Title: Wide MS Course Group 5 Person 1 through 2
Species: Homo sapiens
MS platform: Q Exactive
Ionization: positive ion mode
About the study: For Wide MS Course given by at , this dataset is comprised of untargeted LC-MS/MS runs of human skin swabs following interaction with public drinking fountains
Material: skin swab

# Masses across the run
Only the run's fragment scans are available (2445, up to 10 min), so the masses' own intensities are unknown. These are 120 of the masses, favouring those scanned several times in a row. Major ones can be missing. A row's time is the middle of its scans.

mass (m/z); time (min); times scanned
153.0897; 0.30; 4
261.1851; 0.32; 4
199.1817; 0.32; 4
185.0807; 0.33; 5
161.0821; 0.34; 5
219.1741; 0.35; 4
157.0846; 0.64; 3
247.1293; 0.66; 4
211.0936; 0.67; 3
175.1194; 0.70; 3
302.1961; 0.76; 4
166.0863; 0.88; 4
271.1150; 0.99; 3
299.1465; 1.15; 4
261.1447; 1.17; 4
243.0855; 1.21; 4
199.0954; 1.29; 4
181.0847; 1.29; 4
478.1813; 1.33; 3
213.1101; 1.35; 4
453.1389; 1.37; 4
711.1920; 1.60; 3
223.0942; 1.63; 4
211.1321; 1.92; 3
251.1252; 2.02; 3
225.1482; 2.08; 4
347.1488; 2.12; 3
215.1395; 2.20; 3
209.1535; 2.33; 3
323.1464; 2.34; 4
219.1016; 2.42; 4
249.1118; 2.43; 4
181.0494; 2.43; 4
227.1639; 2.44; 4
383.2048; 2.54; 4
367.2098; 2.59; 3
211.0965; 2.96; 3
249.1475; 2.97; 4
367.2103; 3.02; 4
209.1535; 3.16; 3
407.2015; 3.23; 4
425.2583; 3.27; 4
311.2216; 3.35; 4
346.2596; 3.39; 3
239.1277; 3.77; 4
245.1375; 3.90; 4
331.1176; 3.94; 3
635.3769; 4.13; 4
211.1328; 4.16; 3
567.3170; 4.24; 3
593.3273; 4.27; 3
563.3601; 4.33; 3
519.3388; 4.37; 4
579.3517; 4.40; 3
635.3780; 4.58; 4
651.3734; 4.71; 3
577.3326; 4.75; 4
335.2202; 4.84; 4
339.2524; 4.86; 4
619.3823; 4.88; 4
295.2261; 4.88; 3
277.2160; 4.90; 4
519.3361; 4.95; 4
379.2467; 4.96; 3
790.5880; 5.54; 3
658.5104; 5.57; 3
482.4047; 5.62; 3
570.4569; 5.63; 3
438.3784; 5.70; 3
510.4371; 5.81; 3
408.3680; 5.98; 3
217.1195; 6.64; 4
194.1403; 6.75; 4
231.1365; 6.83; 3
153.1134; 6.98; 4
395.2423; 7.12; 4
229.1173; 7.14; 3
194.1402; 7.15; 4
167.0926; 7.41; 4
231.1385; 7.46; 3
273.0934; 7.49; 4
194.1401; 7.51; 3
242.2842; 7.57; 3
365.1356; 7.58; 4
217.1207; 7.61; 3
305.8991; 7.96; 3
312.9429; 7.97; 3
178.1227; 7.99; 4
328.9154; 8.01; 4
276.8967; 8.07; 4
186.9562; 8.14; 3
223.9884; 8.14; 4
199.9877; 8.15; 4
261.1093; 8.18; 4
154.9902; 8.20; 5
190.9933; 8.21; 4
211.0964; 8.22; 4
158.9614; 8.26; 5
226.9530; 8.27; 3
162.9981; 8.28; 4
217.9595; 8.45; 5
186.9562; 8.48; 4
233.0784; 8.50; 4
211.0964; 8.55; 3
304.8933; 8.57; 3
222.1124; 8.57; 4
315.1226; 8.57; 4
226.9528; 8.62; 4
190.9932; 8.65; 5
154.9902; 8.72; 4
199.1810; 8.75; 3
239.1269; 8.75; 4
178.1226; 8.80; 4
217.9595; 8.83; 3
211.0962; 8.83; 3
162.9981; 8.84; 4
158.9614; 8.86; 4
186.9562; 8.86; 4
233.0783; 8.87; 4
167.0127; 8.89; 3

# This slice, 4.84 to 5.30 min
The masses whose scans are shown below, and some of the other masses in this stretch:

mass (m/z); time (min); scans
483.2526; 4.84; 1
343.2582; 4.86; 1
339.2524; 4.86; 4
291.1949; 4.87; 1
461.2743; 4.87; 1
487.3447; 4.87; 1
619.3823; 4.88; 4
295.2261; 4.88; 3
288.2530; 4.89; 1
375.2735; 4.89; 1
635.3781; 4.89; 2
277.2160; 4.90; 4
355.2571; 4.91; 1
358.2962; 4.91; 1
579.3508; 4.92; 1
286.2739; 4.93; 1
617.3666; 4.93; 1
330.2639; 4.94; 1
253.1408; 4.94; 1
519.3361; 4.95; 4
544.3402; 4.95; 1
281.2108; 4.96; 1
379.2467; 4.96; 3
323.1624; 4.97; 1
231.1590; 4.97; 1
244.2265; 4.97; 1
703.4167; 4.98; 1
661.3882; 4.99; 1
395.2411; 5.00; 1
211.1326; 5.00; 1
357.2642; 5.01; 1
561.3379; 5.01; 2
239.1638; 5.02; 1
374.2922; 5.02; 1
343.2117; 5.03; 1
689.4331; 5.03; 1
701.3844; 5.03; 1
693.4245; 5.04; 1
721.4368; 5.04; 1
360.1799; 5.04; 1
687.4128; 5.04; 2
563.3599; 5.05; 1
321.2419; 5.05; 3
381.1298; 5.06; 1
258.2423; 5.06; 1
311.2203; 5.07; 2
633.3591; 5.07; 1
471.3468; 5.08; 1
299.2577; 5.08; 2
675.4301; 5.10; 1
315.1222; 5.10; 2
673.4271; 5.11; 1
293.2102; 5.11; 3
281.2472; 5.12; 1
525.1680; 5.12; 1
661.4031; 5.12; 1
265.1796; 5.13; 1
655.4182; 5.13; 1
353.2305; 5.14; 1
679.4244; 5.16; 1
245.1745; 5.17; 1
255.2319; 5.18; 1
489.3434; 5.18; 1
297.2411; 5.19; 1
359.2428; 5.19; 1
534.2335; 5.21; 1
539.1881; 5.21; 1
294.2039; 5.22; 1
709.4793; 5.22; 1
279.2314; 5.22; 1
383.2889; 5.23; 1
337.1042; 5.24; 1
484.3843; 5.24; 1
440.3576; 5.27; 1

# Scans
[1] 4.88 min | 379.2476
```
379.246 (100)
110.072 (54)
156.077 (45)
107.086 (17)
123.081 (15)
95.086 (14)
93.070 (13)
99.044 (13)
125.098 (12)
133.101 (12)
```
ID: Small ions: 156.077 C6H10N3O2+, 133.101 C10H13+, 107.086 C8H11+, 99.044 C5H7O2+, 95.086 C7H11+, 93.070 C7H9+. No formula scored well. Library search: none.

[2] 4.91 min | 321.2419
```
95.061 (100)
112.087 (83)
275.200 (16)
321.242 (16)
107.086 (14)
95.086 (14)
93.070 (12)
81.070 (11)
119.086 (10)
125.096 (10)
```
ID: C20H33O3+; most likely C20H32O3 as [M+H]+. No structure assigned.

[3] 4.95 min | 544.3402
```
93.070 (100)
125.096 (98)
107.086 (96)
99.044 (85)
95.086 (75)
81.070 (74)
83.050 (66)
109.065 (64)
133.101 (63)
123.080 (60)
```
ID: Best ion formula, uncertain: C28H51NO7P+. Estimated probability 0.87. Class: Glycerophospholipids. A better scan would help confirm this.
Peak formulas, by exact mass:
  133.101 = C10H13+
  109.065 = C7H9O+
  107.086 = C8H11+
  99.044 = C5H7O2+
  95.086 = C7H11+
  93.070 = C7H9+
  83.050 = C5H7O+
  81.070 = C6H9+

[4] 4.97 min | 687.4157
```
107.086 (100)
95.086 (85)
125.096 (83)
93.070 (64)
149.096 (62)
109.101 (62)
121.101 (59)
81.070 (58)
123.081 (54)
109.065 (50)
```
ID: Small ions: 121.101 C9H13+, 109.101 C8H13+, 109.065 C7H9O+, 107.086 C8H11+, 95.086 C7H11+, 93.070 C7H9+, 81.070 C6H9+. No formula scored well. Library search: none.

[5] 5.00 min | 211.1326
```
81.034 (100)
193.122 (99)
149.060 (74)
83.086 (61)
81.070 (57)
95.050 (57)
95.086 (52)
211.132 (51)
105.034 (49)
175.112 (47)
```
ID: The ion is C12H19O3+. Estimated probability 1.00.
Peak formulas, by exact mass:
  211.132 = C12H19O3+ (precursor)
  193.122 = C12H17O2+ loss of H2O
  175.112 = C12H15O+ loss of 2 H2O
  149.060 = C9H9O2+
  105.034 = C7H5O+
  95.086 = C7H11+
  95.050 = C6H7O+
  83.086 = C6H11+
  81.070 = C6H9+
  81.034 = C5H5O+

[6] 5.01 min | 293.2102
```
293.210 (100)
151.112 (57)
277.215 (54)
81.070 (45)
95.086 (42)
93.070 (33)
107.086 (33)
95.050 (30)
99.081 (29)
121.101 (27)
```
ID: The ion is C18H29O3+. Estimated probability 1.00. Class: Fatty Acyls.
Peak formulas, by exact mass:
  293.210 = C18H29O3+ (precursor)
  151.112 = C10H15O+
  121.101 = C9H13+
  107.086 = C8H11+
  99.081 = C6H11O+
  95.086 = C7H11+
  95.050 = C6H7O+
  93.070 = C7H9+
  81.070 = C6H9+

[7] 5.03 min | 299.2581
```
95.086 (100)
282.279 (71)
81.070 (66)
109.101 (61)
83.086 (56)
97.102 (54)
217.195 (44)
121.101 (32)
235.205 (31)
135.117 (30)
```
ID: The ion is C18H35O3+. Estimated probability 0.99.
Peak formulas, by exact mass:
  235.205 = C16H27O+
  217.195 = C16H25+
  135.117 = C10H15+
  121.101 = C9H13+
  109.101 = C8H13+
  97.102 = C7H13+
  95.086 = C7H11+
  83.086 = C6H11+
  81.070 = C6H9+

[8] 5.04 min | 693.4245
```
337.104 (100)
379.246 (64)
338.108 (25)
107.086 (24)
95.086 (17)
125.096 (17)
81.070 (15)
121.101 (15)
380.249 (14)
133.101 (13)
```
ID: Small ions: 133.101 C10H13+, 121.101 C9H13+, 107.086 C8H11+, 95.086 C7H11+, 81.070 C6H9+. No formula scored well. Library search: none.

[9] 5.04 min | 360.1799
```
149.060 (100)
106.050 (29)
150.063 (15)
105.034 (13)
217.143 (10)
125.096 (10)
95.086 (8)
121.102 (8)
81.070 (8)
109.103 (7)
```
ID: Best ion formula, uncertain: C20H26NO5+. A better scan would help confirm this. Estimated probability 0.72.
Peak formulas, by exact mass:
  217.143 = C11H21O4+
  149.060 = C9H9O2+
  121.102 = C9H13+
  105.034 = C7H5O+
  95.086 = C7H11+
  81.070 = C6H9+

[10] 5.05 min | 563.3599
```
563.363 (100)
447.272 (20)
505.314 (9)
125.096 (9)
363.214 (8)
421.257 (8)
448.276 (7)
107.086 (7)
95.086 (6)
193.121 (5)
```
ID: Small ions: 107.086 C8H11+, 95.086 C7H11+. No formula scored well. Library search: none.

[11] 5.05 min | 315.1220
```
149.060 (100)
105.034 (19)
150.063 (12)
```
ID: [M+H]+ of C18H18O5; probably Diethylene glycol dibenzoate, O=C(OCCOCCOC(=O)c1ccccc1)c1ccccc1 or a near isomer. Estimated probability 0.89.
Peak formulas, by exact mass:
  149.060 = C9H9O2+
  105.034 = C7H5O+
Ranked candidates for C18H18O5 [M+H]+:
  Diethylene glycol dibenzoate, O=C(OCCOCCOC(=O)c1ccccc1)c1ccccc1 0.42
  none of these 0.58

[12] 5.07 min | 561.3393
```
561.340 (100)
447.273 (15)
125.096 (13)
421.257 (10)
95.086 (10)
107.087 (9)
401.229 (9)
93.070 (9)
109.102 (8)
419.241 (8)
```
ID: Best ion formula, uncertain: C30H50NaO8+. This spectrum alone may not be enough to confirm it. Estimated probability 0.51.
Peak formulas, by exact mass:
  561.340 = C30H50NaO8+ (precursor)
  401.229 = C22H34NaO5+
  109.102 = C8H13+
  95.086 = C7H11+
  93.070 = C7H9+

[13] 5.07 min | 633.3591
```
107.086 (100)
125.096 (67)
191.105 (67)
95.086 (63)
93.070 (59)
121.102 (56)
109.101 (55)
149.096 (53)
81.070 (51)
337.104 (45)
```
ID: Small ions: 121.102 C9H13+, 109.101 C8H13+, 107.086 C8H11+, 95.086 C7H11+, 93.070 C7H9+, 81.070 C6H9+. No formula scored well. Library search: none.

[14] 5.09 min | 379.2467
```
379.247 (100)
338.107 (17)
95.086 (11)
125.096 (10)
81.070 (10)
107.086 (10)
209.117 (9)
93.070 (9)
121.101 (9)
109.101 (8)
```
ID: Best ion formula, uncertain: C20H36NaO5+. A better scan would help confirm this. Estimated probability 0.76.
Peak formulas, by exact mass:
  379.247 = C20H36NaO5+ (precursor)
  209.117 = C12H17O3+
  121.101 = C9H13+
  109.101 = C8H13+
  107.086 = C8H11+
  95.086 = C7H11+
  93.070 = C7H9+
  81.070 = C6H9+

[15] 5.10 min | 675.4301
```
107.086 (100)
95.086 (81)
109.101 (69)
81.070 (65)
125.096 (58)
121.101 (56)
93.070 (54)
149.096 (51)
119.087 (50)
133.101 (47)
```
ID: Small ions: 149.096 C10H13O+, 133.101 C10H13+, 121.101 C9H13+, 109.101 C8H13+, 107.086 C8H11+, 95.086 C7H11+, 93.070 C7H9+, 81.070 C6H9+. No formula scored well. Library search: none.

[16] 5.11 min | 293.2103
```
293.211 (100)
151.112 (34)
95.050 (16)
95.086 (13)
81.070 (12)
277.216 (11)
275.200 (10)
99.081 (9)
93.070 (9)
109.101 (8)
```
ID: The ion is C18H29O3+. Estimated probability 1.00.
Peak formulas, by exact mass:
  293.211 = C18H29O3+ (precursor)
  275.200 = C18H27O2+ loss of H2O
  151.112 = C10H15O+
  109.101 = C8H13+
  99.081 = C6H11O+
  95.086 = C7H11+
  95.050 = C6H7O+
  93.070 = C7H9+
  81.070 = C6H9+

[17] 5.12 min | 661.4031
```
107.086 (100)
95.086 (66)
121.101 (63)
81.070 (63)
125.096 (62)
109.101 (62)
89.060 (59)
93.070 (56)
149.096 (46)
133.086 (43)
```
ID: Small ions: 121.101 C9H13+, 109.101 C8H13+, 107.086 C8H11+, 95.086 C7H11+, 93.070 C7H9+, 89.060 C4H9O2+, 81.070 C6H9+. No formula scored well. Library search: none.

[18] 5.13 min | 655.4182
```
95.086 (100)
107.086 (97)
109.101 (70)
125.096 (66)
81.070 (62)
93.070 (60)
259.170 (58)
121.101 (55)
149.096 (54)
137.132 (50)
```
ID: Small ions: 137.132 C10H17+, 121.101 C9H13+, 109.101 C8H13+, 107.086 C8H11+, 95.086 C7H11+, 93.070 C7H9+, 81.070 C6H9+. Tentative formulas, best first: C39H59O8+ 0.24. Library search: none.

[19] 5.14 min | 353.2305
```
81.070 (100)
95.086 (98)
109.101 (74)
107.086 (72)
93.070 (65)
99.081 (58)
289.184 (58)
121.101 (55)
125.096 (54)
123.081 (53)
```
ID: Small ions: 121.101 C9H13+, 109.101 C8H13+, 107.086 C8H11+, 99.081 C6H11O+, 95.086 C7H11+, 93.070 C7H9+, 81.070 C6H9+. Tentative formulas, best first: C20H33O5+ 0.33. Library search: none. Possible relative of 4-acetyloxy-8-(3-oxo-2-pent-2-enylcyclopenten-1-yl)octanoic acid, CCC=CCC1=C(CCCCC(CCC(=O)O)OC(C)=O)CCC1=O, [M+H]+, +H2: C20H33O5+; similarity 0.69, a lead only.

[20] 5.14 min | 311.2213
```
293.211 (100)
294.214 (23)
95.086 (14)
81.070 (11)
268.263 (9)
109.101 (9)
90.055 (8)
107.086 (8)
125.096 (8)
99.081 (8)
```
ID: The ion is C18H31O4+. Estimated probability 1.00.
Peak formulas, by exact mass:
  293.211 = C18H29O3+ loss of H2O
  109.101 = C8H13+
  107.086 = C8H11+
  99.081 = C6H11O+
  95.086 = C7H11+
  81.070 = C6H9+

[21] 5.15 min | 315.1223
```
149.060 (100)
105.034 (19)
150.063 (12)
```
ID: [M+H]+ of C18H18O5; probably Diethylene glycol dibenzoate, O=C(OCCOCCOC(=O)c1ccccc1)c1ccccc1 or a near isomer. Estimated probability 0.89.
Peak formulas, by exact mass:
  149.060 = C9H9O2+
  105.034 = C7H5O+
Ranked candidates for C18H18O5 [M+H]+:
  Diethylene glycol dibenzoate, O=C(OCCOCCOC(=O)c1ccccc1)c1ccccc1 0.42
  none of these 0.58

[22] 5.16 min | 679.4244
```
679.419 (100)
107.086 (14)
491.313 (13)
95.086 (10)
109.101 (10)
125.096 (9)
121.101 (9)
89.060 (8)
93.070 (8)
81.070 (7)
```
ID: Small ions: 121.101 C9H13+, 109.101 C8H13+, 107.086 C8H11+, 95.086 C7H11+, 93.070 C7H9+, 89.060 C4H9O2+, 81.070 C6H9+. Tentative formulas, best first: C34H63O13+ 0.47. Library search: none.

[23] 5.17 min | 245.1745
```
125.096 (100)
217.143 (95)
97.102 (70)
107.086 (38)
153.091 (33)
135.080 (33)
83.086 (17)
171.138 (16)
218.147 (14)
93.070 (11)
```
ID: Diethyl azelate, C13H24O4, [M+H]+, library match (level 2). SMILES CCOC(=O)CCCCCCCC(=O)OCC. (Lipids and lipid-like molecules > Fatty Acyls).
Peak formulas, by exact mass:
  217.143 = C11H21O4+ loss of C2H4
  171.138 = C10H19O2+ (piece *CCCCCCCC(=O)OCC)
  107.086 = C8H11+
  97.102 = C7H13+
  93.070 = C7H9+
  83.086 = C6H11+

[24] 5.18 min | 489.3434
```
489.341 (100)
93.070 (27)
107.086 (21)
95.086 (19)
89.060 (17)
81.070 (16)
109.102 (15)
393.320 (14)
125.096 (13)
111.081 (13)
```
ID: Comes out with scan 23, and together they fit one molecule, C13H24O4, as [M+H]+ there and [2M+H]+ here. Without that clue: Small ions: 111.081 C7H11O+, 109.102 C8H13+, 107.086 C8H11+, 95.086 C7H11+, 93.070 C7H9+, 89.060 C4H9O2+, 81.070 C6H9+. Tentative formulas, best first: C26H49O8+ 0.37. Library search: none.

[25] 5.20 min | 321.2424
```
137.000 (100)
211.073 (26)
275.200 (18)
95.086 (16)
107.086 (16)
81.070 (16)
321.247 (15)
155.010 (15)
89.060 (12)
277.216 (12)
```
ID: C20H33O3+; most likely C20H32O3 as [M+H]+. No structure assigned. Some main peaks are unassigned, so the spectrum may be mixed.

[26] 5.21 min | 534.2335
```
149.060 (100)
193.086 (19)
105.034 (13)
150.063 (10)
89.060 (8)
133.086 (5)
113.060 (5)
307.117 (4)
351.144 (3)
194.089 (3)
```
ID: C27H36NO10+; most likely C27H32O10 as [M+NH4]+. No structure assigned. Estimated probability 0.94. Class: Benzene and substituted derivatives.
Peak formulas, by exact mass:
  193.086 = C11H13O3+
  149.060 = C9H9O2+
  133.086 = C6H13O3+
  113.060 = C6H9O2+
  105.034 = C7H5O+
  89.060 = C4H9O2+
Ranked candidates for C27H32O10 [M+NH4]+:
  O=C(CCCC(=O)OCCOCCOC(=O)c1ccccc1)OCCOCCOC(=O)c1ccccc1 (in silico) 0.20
  none of these 0.80

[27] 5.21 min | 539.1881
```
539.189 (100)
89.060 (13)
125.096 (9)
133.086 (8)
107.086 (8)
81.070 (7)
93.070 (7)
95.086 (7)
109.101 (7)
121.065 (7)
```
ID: Elutes with scan 26, and together they fit one molecule, C27H32O10, as [M+NH4]+ there and [M+Na]+ here. The ion is then C27H32NaO10+.
Peak formulas, by exact mass:
  539.189 = C27H32NaO10+ (precursor)
  133.086 = C6H13O3+
  121.065 = C8H9O+
  109.101 = C8H13+
  107.086 = C8H11+
  95.086 = C7H11+
  93.070 = C7H9+
  89.060 = C4H9O2+
  81.070 = C6H9+

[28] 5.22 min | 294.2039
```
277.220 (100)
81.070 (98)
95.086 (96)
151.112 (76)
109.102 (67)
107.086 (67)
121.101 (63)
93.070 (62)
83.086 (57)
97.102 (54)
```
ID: Small ions: 109.102 C8H13+, 97.102 C7H13+, 95.086 C7H11+, 93.070 C7H9+, 83.086 C6H11+, 81.070 C6H9+. No formula scored well. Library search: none.

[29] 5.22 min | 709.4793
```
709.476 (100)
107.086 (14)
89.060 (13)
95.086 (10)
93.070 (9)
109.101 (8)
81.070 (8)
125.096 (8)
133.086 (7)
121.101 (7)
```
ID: Tentative formulas, best first: C40H70O8P+ 0.57. Top candidate: [M+H]+ of C40H69O8P. Under C40H70O8P+: fragments: 121.101 C9H13+, 109.101 C8H13+, 107.086 C8H11+, 95.086 C7H11+, 93.070 C7H9+, 81.070 C6H9+. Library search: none.

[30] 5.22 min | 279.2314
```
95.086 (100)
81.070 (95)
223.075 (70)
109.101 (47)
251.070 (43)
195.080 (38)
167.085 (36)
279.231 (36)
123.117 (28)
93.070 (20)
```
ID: The ion is C18H31O2+. Estimated probability 1.00.
Peak formulas, by exact mass:
  279.231 = C18H31O2+ (precursor)
  123.117 = C9H15+
  109.101 = C8H13+
  95.086 = C7H11+
  93.070 = C7H9+
  81.070 = C6H9+

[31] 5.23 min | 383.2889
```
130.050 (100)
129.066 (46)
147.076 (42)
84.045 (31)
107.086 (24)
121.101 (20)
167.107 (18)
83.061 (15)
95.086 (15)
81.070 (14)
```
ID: Tentatively the lipid FA 16:1 amide of glutamine (C21H38N2O4, [M+H]+). Estimated probability 0.56.
Peak formulas, by exact mass:
  167.107 = C10H15O2+
  147.076 = C5H11N2O3+
  130.050 = C5H8NO3+
  129.066 = C5H9N2O2+
  121.101 = C9H13+
  107.086 = C8H11+
  95.086 = C7H11+
  84.045 = C4H6NO+
  83.061 = C4H7N2+
  81.070 = C6H9+

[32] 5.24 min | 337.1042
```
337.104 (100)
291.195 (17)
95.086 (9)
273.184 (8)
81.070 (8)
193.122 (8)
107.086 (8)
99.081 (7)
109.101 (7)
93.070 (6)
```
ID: Best ion formula, uncertain: C18H18NaO5+. A better scan would help confirm this. Estimated probability 0.87.
Peak formulas, by exact mass:
  337.104 = C18H18NaO5+ (precursor)
  109.101 = C8H13+
  107.086 = C8H11+
  99.081 = C6H11O+
  95.086 = C7H11+
  93.070 = C7H9+
  81.070 = C6H9+

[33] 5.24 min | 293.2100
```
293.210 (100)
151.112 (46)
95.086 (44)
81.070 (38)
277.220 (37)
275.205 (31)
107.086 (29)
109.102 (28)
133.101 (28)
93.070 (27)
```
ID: The ion is C18H29O3+. Estimated probability 1.00. Class: Fatty Acyls.
Peak formulas, by exact mass:
  293.210 = C18H29O3+ (precursor)
  151.112 = C10H15O+
  133.101 = C10H13+
  109.102 = C8H13+
  107.086 = C8H11+
  95.086 = C7H11+
  93.070 = C7H9+
  81.070 = C6H9+

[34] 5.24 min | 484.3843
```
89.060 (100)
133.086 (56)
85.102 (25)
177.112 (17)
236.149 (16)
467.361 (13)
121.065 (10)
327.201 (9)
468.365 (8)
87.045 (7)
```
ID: C24H54NO8+; most likely C24H50O8 as [M+NH4]+. No structure assigned. Estimated probability 0.98. Class: Organooxygen compounds.
Peak formulas, by exact mass:
  327.201 = C14H31O8+
  236.149 = C10H22NO5+
  177.112 = C8H17O4+
  133.086 = C6H13O3+
  121.065 = C8H9O+
  89.060 = C4H9O2+
  87.045 = C4H7O2+
  85.102 = C6H13+
Ranked candidates for C24H50O8 [M+NH4]+:
  CCCCCCCCCCOCCOCCOCCOCCOCCOCCOCCO 0.50
  none of these 0.50

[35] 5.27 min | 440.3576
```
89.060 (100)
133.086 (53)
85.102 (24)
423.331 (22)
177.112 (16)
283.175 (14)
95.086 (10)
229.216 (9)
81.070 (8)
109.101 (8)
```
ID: C22H50NO7+; most likely C22H46O7 as [M+NH4]+. No structure assigned. Estimated probability 0.98. Class: Organooxygen compounds.
Peak formulas, by exact mass:
  423.331 = C22H47O7+ loss of NH3
  283.175 = C12H27O7+
  229.216 = C14H29O2+
  177.112 = C8H17O4+
  133.086 = C6H13O3+
  109.101 = C8H13+
  95.086 = C7H11+
  89.060 = C4H9O2+
  85.102 = C6H13+
  81.070 = C6H9+
Ranked candidates for C22H46O7 [M+NH4]+:
  CCCCCCCCCCOCCOCCOCCOCCOCCOCCO 0.44
  CC(C)CCCCCCCOCCOCCOCCOCCOCCOCCO 0.05
  none of these 0.51

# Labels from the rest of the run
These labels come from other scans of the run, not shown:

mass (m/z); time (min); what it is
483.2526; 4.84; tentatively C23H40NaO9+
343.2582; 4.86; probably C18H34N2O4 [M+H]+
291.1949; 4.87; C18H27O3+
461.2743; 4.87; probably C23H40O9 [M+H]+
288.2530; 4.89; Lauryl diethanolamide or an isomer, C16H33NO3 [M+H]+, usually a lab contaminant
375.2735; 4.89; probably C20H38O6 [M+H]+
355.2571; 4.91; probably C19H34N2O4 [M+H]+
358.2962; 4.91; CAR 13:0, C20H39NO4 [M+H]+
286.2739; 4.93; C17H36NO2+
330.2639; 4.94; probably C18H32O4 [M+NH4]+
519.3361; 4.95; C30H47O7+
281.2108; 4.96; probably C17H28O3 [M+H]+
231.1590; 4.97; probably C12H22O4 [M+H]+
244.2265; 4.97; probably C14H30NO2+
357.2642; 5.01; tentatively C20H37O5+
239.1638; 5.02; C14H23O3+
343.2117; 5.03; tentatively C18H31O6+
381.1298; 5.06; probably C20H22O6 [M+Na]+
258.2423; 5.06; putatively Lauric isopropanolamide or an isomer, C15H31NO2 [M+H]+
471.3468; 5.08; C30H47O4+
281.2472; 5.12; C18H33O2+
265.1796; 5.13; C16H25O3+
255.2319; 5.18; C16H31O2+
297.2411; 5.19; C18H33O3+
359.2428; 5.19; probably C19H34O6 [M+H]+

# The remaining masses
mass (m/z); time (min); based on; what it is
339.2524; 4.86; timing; probably [M+H-2H2O]+ of the molecule that gives 375.2735 (C20H38O6)
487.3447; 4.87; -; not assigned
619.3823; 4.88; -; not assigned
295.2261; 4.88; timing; probably [M+H-H2O]+ of the molecule that gives 330.2639 (C18H32O4)
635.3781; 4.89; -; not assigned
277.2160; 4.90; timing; probably [M+H-2H2O]+ of the molecule that gives 330.2639 (C18H32O4)
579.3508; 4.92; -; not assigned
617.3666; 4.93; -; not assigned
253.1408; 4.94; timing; probably [M+Na]+ of the molecule that gives 231.1590 (C12H22O4)
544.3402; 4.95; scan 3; tentatively C28H51NO7P+
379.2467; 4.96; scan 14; tentatively C20H36NaO5+
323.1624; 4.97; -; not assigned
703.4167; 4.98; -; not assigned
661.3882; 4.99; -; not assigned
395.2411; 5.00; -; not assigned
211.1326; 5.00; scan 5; C12H19O3+
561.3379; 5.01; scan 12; tentatively C30H50NaO8+
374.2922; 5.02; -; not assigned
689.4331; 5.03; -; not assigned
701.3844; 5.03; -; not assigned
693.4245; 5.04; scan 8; not assigned
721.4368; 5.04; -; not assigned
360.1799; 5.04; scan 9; tentatively C20H26NO5+
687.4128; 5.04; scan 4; not assigned
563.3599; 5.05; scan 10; not assigned
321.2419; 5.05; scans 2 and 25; probably C20H32O3 [M+H]+
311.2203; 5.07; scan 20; C18H31O4+
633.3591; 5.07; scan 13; not assigned
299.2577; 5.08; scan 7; C18H35O3+
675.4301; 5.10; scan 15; not assigned
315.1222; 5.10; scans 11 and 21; likely Diethylene glycol dibenzoate or an isomer, C18H18O5 [M+H]+, usually a lab contaminant
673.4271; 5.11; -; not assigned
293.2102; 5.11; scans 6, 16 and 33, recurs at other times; C18H29O3+ (perhaps background, or a peak's tail)
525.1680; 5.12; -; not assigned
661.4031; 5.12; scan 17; not assigned
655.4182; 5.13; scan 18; not assigned
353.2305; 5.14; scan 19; not assigned
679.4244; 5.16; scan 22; not assigned
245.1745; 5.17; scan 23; putatively Diethyl azelate, C13H24O4 [M+H]+, usually a lab contaminant
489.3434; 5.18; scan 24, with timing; probably [2M+H]+ of the molecule that gives 245.1745 (putatively Diethyl azelate), usually a lab contaminant
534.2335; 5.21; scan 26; probably C27H32O10 [M+NH4]+
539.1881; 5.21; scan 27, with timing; probably [M+Na]+ of the molecule that gives 534.2335 (C27H32O10)
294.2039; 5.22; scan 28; not assigned
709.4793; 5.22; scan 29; not assigned
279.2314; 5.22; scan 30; C18H31O2+
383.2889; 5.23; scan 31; tentatively FA 16:1 amide of glutamine, C21H38N2O4 [M+H]+
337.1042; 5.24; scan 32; tentatively C18H18NaO5+
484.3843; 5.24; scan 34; probably C24H50O8 [M+NH4]+
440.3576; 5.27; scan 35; probably C22H46O7 [M+NH4]+

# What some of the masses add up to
- At 4.89 min, 2 masses probably come from one molecule, C20H38O6: 375.2735 [M+H]+ and 339.2524 [M+H-2H2O]+.
- At 4.94 min, 3 masses probably come from one molecule, C18H32O4: 330.2639 [M+NH4]+, 295.2261 [M+H-H2O]+ and 277.2160 [M+H-2H2O]+.
- At 4.97 min, 2 masses probably come from one molecule, C12H22O4: 231.1590 [M+H]+ and 253.1408 [M+Na]+.
- At 5.17 min, 2 masses probably come from one molecule, putatively Diethyl azelate (C13H24O4), usually a lab contaminant: 245.1745 [M+H]+ and 489.3434 [2M+H]+.
- At 5.21 min, 2 masses probably come from one molecule, C27H32O10: 534.2335 [M+NH4]+ and 539.1881 [M+Na]+.